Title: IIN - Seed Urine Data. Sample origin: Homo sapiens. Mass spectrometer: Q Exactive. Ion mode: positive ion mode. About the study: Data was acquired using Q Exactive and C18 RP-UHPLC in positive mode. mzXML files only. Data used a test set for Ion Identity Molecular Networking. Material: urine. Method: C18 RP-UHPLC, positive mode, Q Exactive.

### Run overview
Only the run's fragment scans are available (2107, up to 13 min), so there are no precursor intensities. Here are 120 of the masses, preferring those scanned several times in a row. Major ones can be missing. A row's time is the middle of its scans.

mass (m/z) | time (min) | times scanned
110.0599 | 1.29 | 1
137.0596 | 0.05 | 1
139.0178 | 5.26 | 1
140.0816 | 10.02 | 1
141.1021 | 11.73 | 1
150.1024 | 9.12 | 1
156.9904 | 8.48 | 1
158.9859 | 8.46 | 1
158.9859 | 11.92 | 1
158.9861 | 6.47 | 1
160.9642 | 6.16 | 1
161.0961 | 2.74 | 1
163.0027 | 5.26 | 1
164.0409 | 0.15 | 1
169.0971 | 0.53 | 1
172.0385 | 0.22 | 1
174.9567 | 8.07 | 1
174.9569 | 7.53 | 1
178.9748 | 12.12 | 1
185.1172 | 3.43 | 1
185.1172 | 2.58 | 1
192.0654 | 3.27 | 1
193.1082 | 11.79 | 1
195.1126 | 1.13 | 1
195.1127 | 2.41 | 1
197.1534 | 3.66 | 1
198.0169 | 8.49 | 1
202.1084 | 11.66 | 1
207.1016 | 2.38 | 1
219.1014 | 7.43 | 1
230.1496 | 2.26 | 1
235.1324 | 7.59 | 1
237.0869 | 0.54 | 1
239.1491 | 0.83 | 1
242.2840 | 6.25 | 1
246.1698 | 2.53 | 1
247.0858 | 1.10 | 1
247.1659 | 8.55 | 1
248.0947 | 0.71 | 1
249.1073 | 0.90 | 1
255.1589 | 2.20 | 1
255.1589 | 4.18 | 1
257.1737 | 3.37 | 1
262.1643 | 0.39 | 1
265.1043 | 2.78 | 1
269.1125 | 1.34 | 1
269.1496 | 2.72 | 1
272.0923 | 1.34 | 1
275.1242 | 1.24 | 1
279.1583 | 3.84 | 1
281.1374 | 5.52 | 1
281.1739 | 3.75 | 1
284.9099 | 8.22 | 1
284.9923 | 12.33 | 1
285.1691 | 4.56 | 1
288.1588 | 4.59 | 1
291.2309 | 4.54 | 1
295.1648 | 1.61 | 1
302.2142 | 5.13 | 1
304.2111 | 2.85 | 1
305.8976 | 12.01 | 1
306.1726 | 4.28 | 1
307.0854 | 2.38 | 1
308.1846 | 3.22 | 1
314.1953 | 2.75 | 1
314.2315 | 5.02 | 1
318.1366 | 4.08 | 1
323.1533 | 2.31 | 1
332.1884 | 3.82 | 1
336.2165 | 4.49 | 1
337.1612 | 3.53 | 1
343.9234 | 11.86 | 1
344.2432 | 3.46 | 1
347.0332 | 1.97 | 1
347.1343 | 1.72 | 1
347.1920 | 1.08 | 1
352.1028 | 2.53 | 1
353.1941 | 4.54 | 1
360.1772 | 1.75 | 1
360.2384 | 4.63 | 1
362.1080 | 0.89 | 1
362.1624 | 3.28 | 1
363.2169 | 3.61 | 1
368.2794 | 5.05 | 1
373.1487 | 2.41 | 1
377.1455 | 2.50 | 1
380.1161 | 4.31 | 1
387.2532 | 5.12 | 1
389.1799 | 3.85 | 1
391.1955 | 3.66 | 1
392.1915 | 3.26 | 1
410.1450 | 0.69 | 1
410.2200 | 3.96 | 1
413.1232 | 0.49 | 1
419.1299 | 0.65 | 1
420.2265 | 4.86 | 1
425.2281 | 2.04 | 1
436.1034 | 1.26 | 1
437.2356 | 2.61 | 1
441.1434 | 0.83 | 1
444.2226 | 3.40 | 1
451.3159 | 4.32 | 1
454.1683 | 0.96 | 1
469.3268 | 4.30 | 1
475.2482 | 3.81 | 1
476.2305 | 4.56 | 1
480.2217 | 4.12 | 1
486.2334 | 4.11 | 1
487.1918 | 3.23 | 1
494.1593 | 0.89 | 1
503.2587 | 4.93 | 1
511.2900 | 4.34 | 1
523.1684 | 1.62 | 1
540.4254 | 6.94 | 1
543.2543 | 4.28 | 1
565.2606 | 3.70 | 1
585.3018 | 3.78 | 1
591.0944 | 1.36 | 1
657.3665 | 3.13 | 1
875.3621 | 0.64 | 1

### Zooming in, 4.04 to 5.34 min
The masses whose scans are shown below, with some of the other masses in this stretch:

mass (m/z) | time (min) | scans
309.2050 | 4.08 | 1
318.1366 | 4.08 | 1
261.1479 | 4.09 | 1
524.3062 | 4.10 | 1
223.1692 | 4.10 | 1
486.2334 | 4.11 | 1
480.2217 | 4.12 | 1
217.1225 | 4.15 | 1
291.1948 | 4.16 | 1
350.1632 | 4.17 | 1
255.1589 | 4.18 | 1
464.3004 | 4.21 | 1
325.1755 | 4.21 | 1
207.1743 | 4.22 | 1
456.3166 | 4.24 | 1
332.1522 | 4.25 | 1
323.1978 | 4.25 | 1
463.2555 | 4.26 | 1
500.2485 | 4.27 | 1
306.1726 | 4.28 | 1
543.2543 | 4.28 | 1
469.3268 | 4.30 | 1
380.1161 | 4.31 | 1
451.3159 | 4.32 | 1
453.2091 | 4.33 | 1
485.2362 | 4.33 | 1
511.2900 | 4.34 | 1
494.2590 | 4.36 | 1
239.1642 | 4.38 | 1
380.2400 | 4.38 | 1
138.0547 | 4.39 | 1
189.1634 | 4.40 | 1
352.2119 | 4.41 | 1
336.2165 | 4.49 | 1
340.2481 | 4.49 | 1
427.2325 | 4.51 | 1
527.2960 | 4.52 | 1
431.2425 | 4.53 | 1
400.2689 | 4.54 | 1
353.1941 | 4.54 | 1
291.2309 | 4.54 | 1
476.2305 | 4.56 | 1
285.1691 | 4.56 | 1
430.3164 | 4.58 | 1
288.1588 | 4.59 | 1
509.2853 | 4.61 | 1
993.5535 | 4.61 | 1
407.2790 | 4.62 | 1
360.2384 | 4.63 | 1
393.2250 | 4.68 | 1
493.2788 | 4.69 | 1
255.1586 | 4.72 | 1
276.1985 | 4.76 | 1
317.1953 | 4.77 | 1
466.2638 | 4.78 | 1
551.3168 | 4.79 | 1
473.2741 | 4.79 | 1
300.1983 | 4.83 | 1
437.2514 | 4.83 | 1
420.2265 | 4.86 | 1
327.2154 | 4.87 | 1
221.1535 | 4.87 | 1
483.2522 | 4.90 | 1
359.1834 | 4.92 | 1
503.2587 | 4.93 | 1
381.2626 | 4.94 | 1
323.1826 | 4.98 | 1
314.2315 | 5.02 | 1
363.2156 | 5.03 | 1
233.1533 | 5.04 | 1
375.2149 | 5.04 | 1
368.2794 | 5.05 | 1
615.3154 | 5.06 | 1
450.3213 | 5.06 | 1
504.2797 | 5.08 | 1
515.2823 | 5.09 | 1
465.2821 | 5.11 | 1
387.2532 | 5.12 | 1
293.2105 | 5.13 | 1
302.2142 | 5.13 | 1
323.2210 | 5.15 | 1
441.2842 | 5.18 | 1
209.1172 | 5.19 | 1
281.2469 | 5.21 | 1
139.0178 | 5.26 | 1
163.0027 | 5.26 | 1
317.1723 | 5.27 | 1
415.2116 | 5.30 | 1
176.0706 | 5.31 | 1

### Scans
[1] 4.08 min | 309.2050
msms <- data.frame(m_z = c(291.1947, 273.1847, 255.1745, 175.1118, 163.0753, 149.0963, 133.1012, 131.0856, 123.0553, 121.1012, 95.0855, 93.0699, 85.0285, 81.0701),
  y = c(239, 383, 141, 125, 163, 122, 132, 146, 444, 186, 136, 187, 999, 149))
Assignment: Ion formula C18H29O4+; adduct and structure open. Estimated probability 0.98.
Fragment ions:
81.0701 = C6H9+
85.0285 = C4H5O2+
93.0699 = C7H9+
95.0855 = C7H11+
121.1012 = C9H13+
131.0856 = C10H11+
133.1012 = C10H13+
149.0963 = C10H13O+
163.0753 = C10H11O2+
175.1118 = C12H15O+
255.1745 = C18H23O+ (3 H2O lost)
273.1847 = C18H25O2+ (2 H2O lost)
291.1947 = C18H27O3+ (H2O lost)

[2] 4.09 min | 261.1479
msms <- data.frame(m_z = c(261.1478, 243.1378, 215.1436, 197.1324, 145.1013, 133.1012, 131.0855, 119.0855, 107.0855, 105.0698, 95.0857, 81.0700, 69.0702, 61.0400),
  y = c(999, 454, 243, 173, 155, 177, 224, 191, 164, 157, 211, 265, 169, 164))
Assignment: Mass differences fit H2O to 243.1378, CH2O2 to 215.1436, CH2O2 + H2O to 197.1324. By mass alone: 145.1013 C11H13+, 133.1012 C10H13+, 131.0855 C10H11+, 119.0855 C9H11+, 107.0855 C8H11+, 105.0698 C8H9+, 95.0857 C7H11+, 81.0700 C6H9+, 69.0702 C5H9+. Formula: undetermined. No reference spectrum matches.

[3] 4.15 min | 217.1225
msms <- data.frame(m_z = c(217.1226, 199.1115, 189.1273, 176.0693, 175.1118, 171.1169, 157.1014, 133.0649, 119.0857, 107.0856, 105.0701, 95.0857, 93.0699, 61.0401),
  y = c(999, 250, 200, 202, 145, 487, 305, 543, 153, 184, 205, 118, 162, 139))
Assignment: Ion formula C14H17O2+; adduct and structure open. Estimated probability 1.00.
Fragment ions:
93.0699 = C7H9+
95.0857 = C7H11+
105.0701 = C8H9+
107.0856 = C8H11+
119.0857 = C9H11+ (C5H6O2 lost)
133.0649 = C9H9O+ (C5H8O lost)
157.1014 = C12H13+ (C2H4O2 lost)
171.1169 = C13H15+ (CH2O2 lost)
175.1118 = C12H15O+ (C2H2O lost)
189.1273 = C13H17O+ (CO lost)
199.1115 = C14H15O+ (H2O lost)
217.1226 = C14H17O2+ precursor

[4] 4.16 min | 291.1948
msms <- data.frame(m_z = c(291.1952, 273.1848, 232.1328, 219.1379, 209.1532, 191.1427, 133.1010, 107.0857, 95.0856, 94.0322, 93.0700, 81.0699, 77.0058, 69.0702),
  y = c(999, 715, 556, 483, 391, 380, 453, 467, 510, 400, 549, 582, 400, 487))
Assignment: Ion formula C18H27O3+; adduct and structure open. Estimated probability 1.00.
Fragment ions:
69.0702 = C5H9+
81.0699 = C6H9+
93.0700 = C7H9+
95.0856 = C7H11+
107.0857 = C8H11+
133.1010 = C10H13+
191.1427 = C13H19O+
209.1532 = C13H21O2+ (C5H6O lost)
219.1379 = C14H19O2+ (C4H8O lost)
273.1848 = C18H25O2+ (H2O lost)
291.1952 = C18H27O3+ precursor

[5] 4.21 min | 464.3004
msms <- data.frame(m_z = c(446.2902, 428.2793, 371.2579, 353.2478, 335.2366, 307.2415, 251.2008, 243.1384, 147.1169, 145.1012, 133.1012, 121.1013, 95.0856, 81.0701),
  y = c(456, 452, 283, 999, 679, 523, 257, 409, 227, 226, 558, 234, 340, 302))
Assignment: C26H42NO6+; most likely C26H41NO6 as [M+H]+. No structure assigned. Estimated probability 0.94. Likely class: Steroids and steroid derivatives.
Fragment ions:
81.0701 = C6H9+
95.0856 = C7H11+
121.1013 = C9H13+
133.1012 = C10H13+
145.1012 = C11H13+
147.1169 = C11H15+
243.1384 = C16H19O2+
251.2008 = C16H27O2+
307.2415 = C23H31+
335.2366 = C24H31O+
353.2478 = C24H33O2+
371.2579 = C24H35O3+ (C2H7NO3 lost)
428.2793 = C26H38NO4+ (2 H2O lost)
446.2902 = C26H40NO5+ (H2O lost)
Chance of each structure for C26H41NO6 [M+H]+:
CC(CCC(=O)NCC(=O)O)C1CCC2C3C(O)CC4CC(O)CCC4(C)C3CC(=O)C12C (in silico) (0.10)
not listed (0.90)

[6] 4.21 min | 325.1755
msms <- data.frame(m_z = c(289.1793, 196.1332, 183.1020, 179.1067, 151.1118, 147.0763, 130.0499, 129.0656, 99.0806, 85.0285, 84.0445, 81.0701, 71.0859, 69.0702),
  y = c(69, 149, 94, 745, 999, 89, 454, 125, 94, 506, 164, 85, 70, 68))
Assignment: C16H25N2O5+; most likely C16H24N2O5 as [M+H]+. No structure assigned. Estimated probability 0.95. Likely class: Carboxylic acids and derivatives.
Fragment ions:
69.0702 = C5H9+
71.0859 = C5H11+
81.0701 = C6H9+
84.0445 = C4H6NO+
85.0285 = C4H5O2+
99.0806 = C6H11O+
129.0656 = C5H9N2O2+
130.0499 = C5H8NO3+
147.0763 = C5H11N2O3+
151.1118 = C10H15O+
179.1067 = C11H15O2+
183.1020 = C10H15O3+
196.1332 = C11H18NO2+

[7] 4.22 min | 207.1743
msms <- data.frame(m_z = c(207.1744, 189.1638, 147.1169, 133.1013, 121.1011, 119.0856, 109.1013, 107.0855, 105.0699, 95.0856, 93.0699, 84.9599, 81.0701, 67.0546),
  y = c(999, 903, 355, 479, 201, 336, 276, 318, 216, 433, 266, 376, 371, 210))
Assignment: Ion formula C14H23O+; adduct and structure open. Estimated probability 1.00.
Fragment ions:
67.0546 = C5H7+
81.0701 = C6H9+
93.0699 = C7H9+
95.0856 = C7H11+
105.0699 = C8H9+
107.0855 = C8H11+
109.1013 = C8H13+ (C6H10O lost)
119.0856 = C9H11+ (C5H12O lost)
121.1011 = C9H13+ (C5H10O lost)
133.1013 = C10H13+ (C4H10O lost)
147.1169 = C11H15+ (C3H8O lost)
189.1638 = C14H21+ (H2O lost)
207.1744 = C14H23O+ precursor

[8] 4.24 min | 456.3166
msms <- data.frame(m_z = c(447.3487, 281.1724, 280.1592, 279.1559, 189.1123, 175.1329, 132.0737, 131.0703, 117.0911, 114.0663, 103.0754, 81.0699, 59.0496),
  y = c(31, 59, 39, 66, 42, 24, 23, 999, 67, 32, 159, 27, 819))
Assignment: C21H46NO9+; most likely C21H42O9 as [M+NH4]+. No structure assigned. Estimated probability 0.97.
Fragment ions:
59.0496 = C3H7O+
103.0754 = C5H11O2+
117.0911 = C6H13O2+
131.0703 = C6H11O3+
189.1123 = C9H17O4+
Chance of each structure for C21H42O9 [M+NH4]+:
CC(O)COC(C)COC(C)COC(C)COC(C)COC(C)COC(C)C(=O)O (in silico) (0.15)
CC(O)COC(C)COC(C)COC(C)COC(C)COC(C)COCCC(=O)O (0.05)
not listed (0.80)

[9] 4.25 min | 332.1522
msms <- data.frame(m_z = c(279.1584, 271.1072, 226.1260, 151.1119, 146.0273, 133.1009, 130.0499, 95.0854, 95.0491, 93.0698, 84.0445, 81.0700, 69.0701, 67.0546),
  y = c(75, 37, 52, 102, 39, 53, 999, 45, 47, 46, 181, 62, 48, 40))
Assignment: C15H26NO5S+; most likely C15H25NO5S as [M+H]+. No structure assigned. Estimated probability 0.96. Likely class: Carboxylic acids and derivatives.
Fragment ions:
69.0701 = C5H9+
81.0700 = C6H9+
84.0445 = C4H6NO+
93.0698 = C7H9+
95.0491 = C6H7O+
95.0854 = C7H11+
130.0499 = C5H8NO3+
133.1009 = C10H13+
151.1119 = C10H15O+
226.1260 = C12H20NOS+

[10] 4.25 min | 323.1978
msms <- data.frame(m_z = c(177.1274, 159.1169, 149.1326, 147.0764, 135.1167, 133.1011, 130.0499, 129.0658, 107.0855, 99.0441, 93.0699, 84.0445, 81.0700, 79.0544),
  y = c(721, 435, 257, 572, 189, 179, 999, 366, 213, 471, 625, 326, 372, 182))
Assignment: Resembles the [M+H]+ spectrum of FA 10:2 amide of glutamine (m/z 297.1809); the precursor differs by +C2H2. Likely C17H26N2O4, observed as [M+H]+. Probably C2H2 more (two carbons and a double bond); the site is not known. The link is tentative.
Fragment ions:
79.0544 = C6H7+
81.0700 = C6H9+
84.0445 = C4H6NO+
93.0699 = C7H9+
107.0855 = C8H11+
129.0658 = C5H9N2O2+
130.0499 = C5H8NO3+
133.1011 = C10H13+
135.1167 = C10H15+
147.0764 = C5H11N2O3+
149.1326 = C11H17+
159.1169 = C12H15+
177.1274 = C12H17O+

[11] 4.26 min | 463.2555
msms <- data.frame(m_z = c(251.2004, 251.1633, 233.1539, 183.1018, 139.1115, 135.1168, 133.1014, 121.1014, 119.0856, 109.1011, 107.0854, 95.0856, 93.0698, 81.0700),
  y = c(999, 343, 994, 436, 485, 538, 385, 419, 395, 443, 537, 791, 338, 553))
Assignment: Tentative composition C22H39O10+. Estimated probability 0.63.
Fragment ions:
81.0700 = C6H9+
93.0698 = C7H9+
95.0856 = C7H11+
107.0854 = C8H11+
109.1011 = C8H13+
119.0856 = C9H11+
121.1014 = C9H13+
133.1014 = C10H13+
135.1168 = C10H15+
139.1115 = C9H15O+
183.1018 = C10H15O3+
233.1539 = C15H21O2+
251.1633 = C15H23O3+
251.2004 = C16H27O2+

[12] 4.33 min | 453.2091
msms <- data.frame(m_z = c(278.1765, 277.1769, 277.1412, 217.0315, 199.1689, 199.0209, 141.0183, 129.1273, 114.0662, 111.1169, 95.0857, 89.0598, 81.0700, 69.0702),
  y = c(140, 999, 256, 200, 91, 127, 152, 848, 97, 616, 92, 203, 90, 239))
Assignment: Tentative composition C21H34NaO9+. Estimated probability 0.59.
Fragment ions:
69.0702 = C5H9+
81.0700 = C6H9+
89.0598 = C4H9O2+
95.0857 = C7H11+
111.1169 = C8H15+
129.1273 = C8H17O+
141.0183 = C6H5O4+
199.0209 = C6H8NaO6+
199.1689 = C12H23O2+
217.0315 = C6H10NaO7+
277.1412 = C14H22NaO4+
277.1769 = C15H26NaO3+

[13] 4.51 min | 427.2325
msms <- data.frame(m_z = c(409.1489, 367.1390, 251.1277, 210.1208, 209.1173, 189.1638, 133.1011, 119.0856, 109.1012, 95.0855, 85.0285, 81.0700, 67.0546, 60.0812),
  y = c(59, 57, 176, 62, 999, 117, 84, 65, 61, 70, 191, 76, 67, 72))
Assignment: Tentative composition C22H35O8+. A better scan would help confirm this. Estimated probability 0.69.
Fragment ions:
67.0546 = C5H7+
81.0700 = C6H9+
85.0285 = C4H5O2+
95.0855 = C7H11+
109.1012 = C8H13+
119.0856 = C9H11+
133.1011 = C10H13+
189.1638 = C14H21+
209.1173 = C12H17O3+
251.1277 = C14H19O4+

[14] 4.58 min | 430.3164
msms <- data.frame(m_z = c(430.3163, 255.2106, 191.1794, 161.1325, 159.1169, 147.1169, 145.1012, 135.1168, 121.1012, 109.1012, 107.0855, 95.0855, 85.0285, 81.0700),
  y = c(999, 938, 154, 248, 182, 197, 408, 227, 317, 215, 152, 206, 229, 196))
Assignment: Tentative composition C23H44NO6+. Estimated probability 0.74.
Fragment ions:
81.0700 = C6H9+
85.0285 = C4H5O2+
95.0855 = C7H11+
107.0855 = C8H11+
109.1012 = C8H13+
121.1012 = C9H13+
135.1168 = C10H15+
145.1012 = C11H13+
147.1169 = C11H15+
159.1169 = C12H15+
161.1325 = C12H17+
191.1794 = C14H23+
430.3163 = C23H44NO6+ precursor

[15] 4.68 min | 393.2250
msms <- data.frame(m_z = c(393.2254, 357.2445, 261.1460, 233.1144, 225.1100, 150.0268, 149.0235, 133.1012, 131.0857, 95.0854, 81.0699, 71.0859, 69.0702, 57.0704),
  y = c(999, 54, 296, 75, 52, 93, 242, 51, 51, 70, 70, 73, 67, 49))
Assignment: Tentative composition C20H34NaO6+. Estimated probability 0.57.
Fragment ions:
57.0704 = C4H9+
69.0702 = C5H9+
71.0859 = C5H11+
81.0699 = C6H9+
95.0854 = C7H11+
131.0857 = C10H11+
133.1012 = C10H13+
149.0235 = C8H5O3+
225.1100 = C10H18NaO4+
233.1144 = C12H18NaO3+
261.1460 = C14H22NaO3+
393.2254 = C20H34NaO6+ precursor

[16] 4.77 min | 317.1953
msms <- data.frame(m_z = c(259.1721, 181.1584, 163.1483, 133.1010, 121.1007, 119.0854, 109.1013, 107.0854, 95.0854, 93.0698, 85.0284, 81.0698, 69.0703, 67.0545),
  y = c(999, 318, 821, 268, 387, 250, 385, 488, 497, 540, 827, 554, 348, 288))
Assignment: By mass alone: 163.1483 C12H19+, 121.1007 C9H13+, 109.1013 C8H13+, 107.0854 C8H11+, 95.0854 C7H11+, 93.0698 C7H9+, 85.0284 C4H5O2+, 81.0698 C6H9+, 69.0703 C5H9+, 67.0545 C5H7+. Formula: undetermined. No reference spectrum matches.

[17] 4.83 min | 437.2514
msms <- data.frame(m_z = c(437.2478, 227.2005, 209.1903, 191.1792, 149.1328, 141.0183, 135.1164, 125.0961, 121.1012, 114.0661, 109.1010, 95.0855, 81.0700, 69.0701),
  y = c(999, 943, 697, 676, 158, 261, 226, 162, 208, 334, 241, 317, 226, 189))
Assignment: Ranked ion formulas (unconfirmed): C24H37O7+, score 0.79; C22H38NaO7+, score 0.09. The first would be C24H36O7 as [M+H]+. Assuming C24H37O7+: assigned ions: 227.2005 C14H27O2+, 209.1903 C14H25O+, 191.1792 C14H23+, 149.1328 C11H17+, 141.0183 C6H5O4+, 135.1164 C10H15+, 125.0961 C8H13O+, 121.1012 C9H13+, 109.1010 C8H13+, 95.0855 C7H11+, 81.0700 C6H9+, 69.0701 C5H9+. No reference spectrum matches.

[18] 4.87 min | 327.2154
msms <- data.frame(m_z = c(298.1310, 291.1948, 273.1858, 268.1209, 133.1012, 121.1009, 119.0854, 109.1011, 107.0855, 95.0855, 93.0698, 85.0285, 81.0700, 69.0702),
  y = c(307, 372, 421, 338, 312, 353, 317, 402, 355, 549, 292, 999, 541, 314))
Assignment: Tentative composition C18H31O5+. Another ion of the same compound would help confirm this. Estimated probability 0.80.
Fragment ions:
69.0702 = C5H9+
81.0700 = C6H9+
85.0285 = C4H5O2+
93.0698 = C7H9+
95.0855 = C7H11+
107.0855 = C8H11+
109.1011 = C8H13+
119.0854 = C9H11+
121.1009 = C9H13+
133.1012 = C10H13+
273.1858 = C18H25O2+ (3 H2O lost)
291.1948 = C18H27O3+ (2 H2O lost)

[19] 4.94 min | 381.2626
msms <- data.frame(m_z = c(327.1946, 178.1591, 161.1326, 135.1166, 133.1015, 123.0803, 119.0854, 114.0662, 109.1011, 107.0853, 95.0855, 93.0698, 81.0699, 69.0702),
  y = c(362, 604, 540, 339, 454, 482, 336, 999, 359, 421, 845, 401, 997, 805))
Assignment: C22H37O5+; most likely C22H36O5 as [M+H]+. No structure assigned. Estimated probability 0.85.
Fragment ions:
69.0702 = C5H9+
81.0699 = C6H9+
93.0698 = C7H9+
95.0855 = C7H11+
107.0853 = C8H11+
109.1011 = C8H13+
119.0854 = C9H11+
123.0803 = C8H11O+
133.1015 = C10H13+
135.1166 = C10H15+
161.1326 = C12H17+
Chance of each structure:
Limaprost, CCCCC(C)CC(O)C=CC1C(O)CC(=O)C1CCCCC=CC(=O)O as [M+H]+ (0.46)
CCCCCC(O)C=CC1OC(C(O)CC=CCCCCCC(=O)O)CC1O as [M+H-H2O]+ (0.05)
C=CC(O)(CC=CC1C(O)CC(=O)C1CCCCCCC(=O)O)CCCC as [M+H]+ (0.05)
not listed (0.44)

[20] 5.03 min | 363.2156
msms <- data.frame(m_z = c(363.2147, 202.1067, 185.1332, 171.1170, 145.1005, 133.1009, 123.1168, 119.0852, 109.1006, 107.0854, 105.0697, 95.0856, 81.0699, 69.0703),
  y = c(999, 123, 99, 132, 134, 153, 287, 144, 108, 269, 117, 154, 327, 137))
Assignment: C21H31O5+; most likely C21H30O5 as [M+H]+. No structure assigned. Estimated probability 0.72.
Fragment ions:
69.0703 = C5H9+
81.0699 = C6H9+
95.0856 = C7H11+
105.0697 = C8H9+
107.0854 = C8H11+
109.1006 = C8H13+
119.0852 = C9H11+
123.1168 = C9H15+
133.1009 = C10H13+
145.1005 = C11H13+
171.1170 = C13H15+
185.1332 = C14H17+
363.2147 = C21H31O5+ precursor

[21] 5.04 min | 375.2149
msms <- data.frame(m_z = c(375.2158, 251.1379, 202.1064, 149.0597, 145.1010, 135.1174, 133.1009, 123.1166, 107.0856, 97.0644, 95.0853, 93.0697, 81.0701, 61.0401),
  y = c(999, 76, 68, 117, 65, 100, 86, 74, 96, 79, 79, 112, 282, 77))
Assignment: By mass alone: 145.1010 C11H13+, 135.1174 C10H15+, 133.1009 C10H13+, 123.1166 C9H15+, 107.0856 C8H11+, 95.0853 C7H11+, 93.0697 C7H9+, 81.0701 C6H9+. Formula: undetermined. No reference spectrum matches.

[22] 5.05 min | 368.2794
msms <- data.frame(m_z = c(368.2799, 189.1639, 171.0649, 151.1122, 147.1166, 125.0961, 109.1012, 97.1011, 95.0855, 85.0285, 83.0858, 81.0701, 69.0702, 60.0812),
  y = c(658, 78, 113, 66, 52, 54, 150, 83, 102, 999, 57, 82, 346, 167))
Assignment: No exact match. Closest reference: CAR 18:2 ([M+H]+ 424.3421), shifted by -56.0626 (-C4H8). Formula C21H37NO4, [M+H]+. Suggests C4H8 fewer (shorter chain). The formula is firmer than the structure.
Fragment ions:
60.0812 = C3H10N+
69.0702 = C5H9+
81.0701 = C6H9+
83.0858 = C6H11+
85.0285 = C4H5O2+
95.0855 = C7H11+
97.1011 = C7H13+
109.1012 = C8H13+
147.1166 = C11H15+
189.1639 = C14H21+
368.2799 = C21H38NO4+ precursor

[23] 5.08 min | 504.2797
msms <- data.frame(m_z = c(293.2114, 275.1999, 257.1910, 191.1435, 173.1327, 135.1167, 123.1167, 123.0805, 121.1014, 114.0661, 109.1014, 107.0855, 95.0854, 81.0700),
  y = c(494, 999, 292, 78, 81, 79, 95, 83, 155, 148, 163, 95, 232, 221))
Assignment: C24H42NO10+; most likely C24H38O10 as [M+NH4]+. No structure assigned. Estimated probability 0.91.
Fragment ions:
81.0700 = C6H9+
95.0854 = C7H11+
107.0855 = C8H11+
109.1014 = C8H13+
121.1014 = C9H13+
123.0805 = C8H11O+
123.1167 = C9H15+
135.1167 = C10H15+
173.1327 = C13H17+
191.1435 = C13H19O+
257.1910 = C18H25O+
275.1999 = C18H27O2+
293.2114 = C18H29O3+

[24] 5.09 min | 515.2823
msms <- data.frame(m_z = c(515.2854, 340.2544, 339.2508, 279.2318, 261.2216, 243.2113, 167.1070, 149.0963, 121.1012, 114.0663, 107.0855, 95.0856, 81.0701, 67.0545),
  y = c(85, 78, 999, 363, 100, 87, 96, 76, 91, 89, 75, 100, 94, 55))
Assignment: C24H44NaO10+; most likely C24H44O10 as [M+Na]+. No structure assigned. Another ion of the same compound would help confirm this. Estimated probability 0.83.
Fragment ions:
67.0545 = C5H7+
81.0701 = C6H9+
95.0856 = C7H11+
107.0855 = C8H11+
121.1012 = C9H13+
149.0963 = C10H13O+
167.1070 = C10H15O2+
243.2113 = C18H27+
261.2216 = C18H29O+
279.2318 = C18H31O2+
339.2508 = C18H36NaO4+
515.2854 = C24H44NaO10+ precursor

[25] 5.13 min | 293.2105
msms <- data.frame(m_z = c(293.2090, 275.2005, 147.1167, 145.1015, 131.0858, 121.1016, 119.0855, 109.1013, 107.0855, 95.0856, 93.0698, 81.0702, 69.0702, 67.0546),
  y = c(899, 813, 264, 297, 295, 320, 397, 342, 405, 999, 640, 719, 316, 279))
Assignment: Ion formula C18H29O3+; adduct and structure open. Estimated probability 1.00.
Fragment ions:
67.0546 = C5H7+
69.0702 = C5H9+
81.0702 = C6H9+
93.0698 = C7H9+
95.0856 = C7H11+
107.0855 = C8H11+
109.1013 = C8H13+
119.0855 = C9H11+
121.1016 = C9H13+
131.0858 = C10H11+
145.1015 = C11H13+
147.1167 = C11H15+
275.2005 = C18H27O2+ (H2O lost)
293.2090 = C18H29O3+ precursor

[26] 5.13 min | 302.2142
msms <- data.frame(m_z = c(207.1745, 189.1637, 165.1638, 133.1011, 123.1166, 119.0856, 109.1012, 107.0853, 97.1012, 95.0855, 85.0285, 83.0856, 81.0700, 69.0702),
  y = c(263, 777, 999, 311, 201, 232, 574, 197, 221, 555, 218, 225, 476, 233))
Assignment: Tentative composition C16H32NO2S+. Estimated probability 0.81.
Fragment ions:
69.0702 = C5H9+
81.0700 = C6H9+
83.0856 = C6H11+
85.0285 = C4H5O2+
95.0855 = C7H11+
97.1012 = C7H13+
107.0853 = C8H11+
109.1012 = C8H13+
119.0856 = C9H11+
123.1166 = C9H15+
133.1011 = C10H13+
165.1638 = C12H21+
189.1637 = C14H21+
207.1745 = C14H23O+

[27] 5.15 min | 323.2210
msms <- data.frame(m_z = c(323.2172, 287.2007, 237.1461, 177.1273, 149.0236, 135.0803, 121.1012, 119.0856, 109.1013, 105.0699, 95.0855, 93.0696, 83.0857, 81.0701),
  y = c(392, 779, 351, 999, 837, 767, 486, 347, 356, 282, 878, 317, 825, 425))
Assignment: C19H31O4+; most likely C19H30O4 as [M+H]+. No structure assigned. Estimated probability 0.84.
Fragment ions:
81.0701 = C6H9+
83.0857 = C6H11+
93.0696 = C7H9+
95.0855 = C7H11+
105.0699 = C8H9+
109.1013 = C8H13+
119.0856 = C9H11+
121.1012 = C9H13+
135.0803 = C9H11O+
149.0236 = C8H5O3+
177.1273 = C12H17O+
287.2007 = C19H27O2+ (2 H2O lost)

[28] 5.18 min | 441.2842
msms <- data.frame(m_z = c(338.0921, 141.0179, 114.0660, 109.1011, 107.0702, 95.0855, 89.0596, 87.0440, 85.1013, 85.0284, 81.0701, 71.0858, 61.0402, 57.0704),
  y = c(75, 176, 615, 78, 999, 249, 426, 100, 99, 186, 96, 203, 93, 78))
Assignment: Tentative composition C24H41O7+. Estimated probability 0.57.
Fragment ions:
57.0704 = C4H9+
71.0858 = C5H11+
81.0701 = C6H9+
85.0284 = C4H5O2+
85.1013 = C6H13+
87.0440 = C4H7O2+
95.0855 = C7H11+
107.0702 = C4H11O3+
109.1011 = C8H13+
141.0179 = C6H5O4+

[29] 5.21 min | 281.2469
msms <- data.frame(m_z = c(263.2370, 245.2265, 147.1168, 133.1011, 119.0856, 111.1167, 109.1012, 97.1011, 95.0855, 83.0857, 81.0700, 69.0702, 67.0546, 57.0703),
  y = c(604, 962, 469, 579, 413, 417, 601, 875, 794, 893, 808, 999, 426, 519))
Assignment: Ion formula C18H33O2+; adduct and structure open. Estimated probability 1.00. Likely class: Fatty Acyls.
Fragment ions:
57.0703 = C4H9+
67.0546 = C5H7+
69.0702 = C5H9+
81.0700 = C6H9+
83.0857 = C6H11+
95.0855 = C7H11+
97.1011 = C7H13+
109.1012 = C8H13+
111.1167 = C8H15+
119.0856 = C9H11+
133.1011 = C10H13+
147.1168 = C11H15+
245.2265 = C18H29+ (2 H2O lost)
263.2370 = C18H31O+ (H2O lost)

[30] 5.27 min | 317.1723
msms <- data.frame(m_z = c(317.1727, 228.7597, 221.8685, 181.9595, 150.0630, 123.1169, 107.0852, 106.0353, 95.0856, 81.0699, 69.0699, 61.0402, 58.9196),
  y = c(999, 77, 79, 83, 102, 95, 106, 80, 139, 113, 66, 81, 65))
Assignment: C17H26NaO4+; most likely C17H26O4 as [M+Na]+. No structure assigned.

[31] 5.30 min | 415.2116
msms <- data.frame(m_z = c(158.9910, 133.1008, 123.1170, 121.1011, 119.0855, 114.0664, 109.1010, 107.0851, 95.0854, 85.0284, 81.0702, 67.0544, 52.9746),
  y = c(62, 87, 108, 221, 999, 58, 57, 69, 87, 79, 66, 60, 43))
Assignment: Tentative composition C24H31O6+. Estimated probability 0.80.
Fragment ions:
67.0544 = C5H7+
81.0702 = C6H9+
85.0284 = C4H5O2+
95.0854 = C7H11+
107.0851 = C8H11+
109.1010 = C8H13+
119.0855 = C9H11+
121.1011 = C9H13+
123.1170 = C9H15+
133.1008 = C10H13+

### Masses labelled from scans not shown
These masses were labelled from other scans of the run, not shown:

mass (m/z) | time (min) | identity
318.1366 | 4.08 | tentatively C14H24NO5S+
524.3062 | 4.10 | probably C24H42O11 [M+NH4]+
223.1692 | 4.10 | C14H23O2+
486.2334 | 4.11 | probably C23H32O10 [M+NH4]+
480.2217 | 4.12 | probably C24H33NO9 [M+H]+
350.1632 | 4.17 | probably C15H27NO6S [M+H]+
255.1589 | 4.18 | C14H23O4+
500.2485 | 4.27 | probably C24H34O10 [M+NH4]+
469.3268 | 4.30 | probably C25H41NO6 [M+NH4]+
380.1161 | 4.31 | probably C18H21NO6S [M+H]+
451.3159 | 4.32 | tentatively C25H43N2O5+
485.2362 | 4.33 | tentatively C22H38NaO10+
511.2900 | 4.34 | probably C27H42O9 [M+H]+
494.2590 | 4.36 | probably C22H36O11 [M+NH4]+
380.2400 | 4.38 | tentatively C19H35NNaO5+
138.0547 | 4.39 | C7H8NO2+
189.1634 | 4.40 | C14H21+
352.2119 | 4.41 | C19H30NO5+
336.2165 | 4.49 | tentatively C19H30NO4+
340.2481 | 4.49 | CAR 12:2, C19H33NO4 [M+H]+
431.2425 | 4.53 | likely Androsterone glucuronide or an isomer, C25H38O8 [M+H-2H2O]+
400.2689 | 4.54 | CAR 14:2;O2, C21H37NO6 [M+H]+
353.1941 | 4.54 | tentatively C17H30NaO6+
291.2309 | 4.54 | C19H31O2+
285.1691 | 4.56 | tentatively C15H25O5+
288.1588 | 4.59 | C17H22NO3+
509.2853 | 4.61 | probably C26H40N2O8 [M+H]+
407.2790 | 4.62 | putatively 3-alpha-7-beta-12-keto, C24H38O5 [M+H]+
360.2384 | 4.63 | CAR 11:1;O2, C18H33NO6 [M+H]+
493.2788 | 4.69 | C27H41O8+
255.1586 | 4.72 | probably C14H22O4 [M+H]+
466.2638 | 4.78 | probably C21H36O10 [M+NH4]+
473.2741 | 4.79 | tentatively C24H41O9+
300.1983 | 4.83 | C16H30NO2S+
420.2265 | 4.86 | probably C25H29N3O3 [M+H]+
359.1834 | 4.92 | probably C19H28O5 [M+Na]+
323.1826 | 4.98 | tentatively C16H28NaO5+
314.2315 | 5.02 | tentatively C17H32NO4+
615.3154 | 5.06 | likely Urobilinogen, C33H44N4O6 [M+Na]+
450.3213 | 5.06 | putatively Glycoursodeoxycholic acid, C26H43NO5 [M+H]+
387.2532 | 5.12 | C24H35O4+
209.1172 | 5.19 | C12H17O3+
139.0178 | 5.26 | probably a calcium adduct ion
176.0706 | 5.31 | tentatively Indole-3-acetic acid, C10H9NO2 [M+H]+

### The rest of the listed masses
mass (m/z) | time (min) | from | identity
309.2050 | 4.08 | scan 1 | C18H29O4+
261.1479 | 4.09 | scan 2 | no label
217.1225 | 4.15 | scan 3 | C14H17O2+
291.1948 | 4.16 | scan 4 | C18H27O3+
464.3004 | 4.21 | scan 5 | probably C26H41NO6 [M+H]+
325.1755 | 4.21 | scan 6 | probably C16H24N2O5 [M+H]+
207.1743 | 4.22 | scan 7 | C14H23O+
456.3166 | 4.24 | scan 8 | probably C21H42O9 [M+NH4]+
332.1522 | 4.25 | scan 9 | probably C15H25NO5S [M+H]+
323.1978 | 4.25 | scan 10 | probably C17H26N2O4 [M+H]+
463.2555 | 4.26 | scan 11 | tentatively C22H39O10+
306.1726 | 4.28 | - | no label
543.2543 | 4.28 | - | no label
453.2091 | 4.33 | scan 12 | tentatively C21H34NaO9+
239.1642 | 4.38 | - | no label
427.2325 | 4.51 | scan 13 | tentatively C22H35O8+
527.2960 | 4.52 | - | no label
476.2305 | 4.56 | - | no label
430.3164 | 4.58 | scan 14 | tentatively C23H44NO6+
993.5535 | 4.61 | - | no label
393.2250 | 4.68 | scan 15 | tentatively C20H34NaO6+
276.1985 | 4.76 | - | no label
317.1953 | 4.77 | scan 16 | no label
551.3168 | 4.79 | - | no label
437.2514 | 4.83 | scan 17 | no label
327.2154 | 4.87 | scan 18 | tentatively C18H31O5+
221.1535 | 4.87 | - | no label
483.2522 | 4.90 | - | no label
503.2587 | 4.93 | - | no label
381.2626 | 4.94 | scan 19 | probably C22H36O5 [M+H]+
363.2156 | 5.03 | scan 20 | probably C21H30O5 [M+H]+
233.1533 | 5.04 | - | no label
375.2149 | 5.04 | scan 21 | no label
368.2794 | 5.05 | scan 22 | probably C21H37NO4 [M+H]+
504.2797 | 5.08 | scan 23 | probably C24H38O10 [M+NH4]+
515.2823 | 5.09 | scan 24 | probably C24H44O10 [M+Na]+
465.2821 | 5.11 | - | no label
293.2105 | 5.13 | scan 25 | C18H29O3+
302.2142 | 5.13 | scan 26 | tentatively C16H32NO2S+
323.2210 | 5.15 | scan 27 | probably C19H30O4 [M+H]+
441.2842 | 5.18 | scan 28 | tentatively C24H41O7+
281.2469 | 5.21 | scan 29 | C18H33O2+
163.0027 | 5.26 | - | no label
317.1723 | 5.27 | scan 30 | probably C17H26O4 [M+Na]+
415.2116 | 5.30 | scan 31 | tentatively C24H31O6+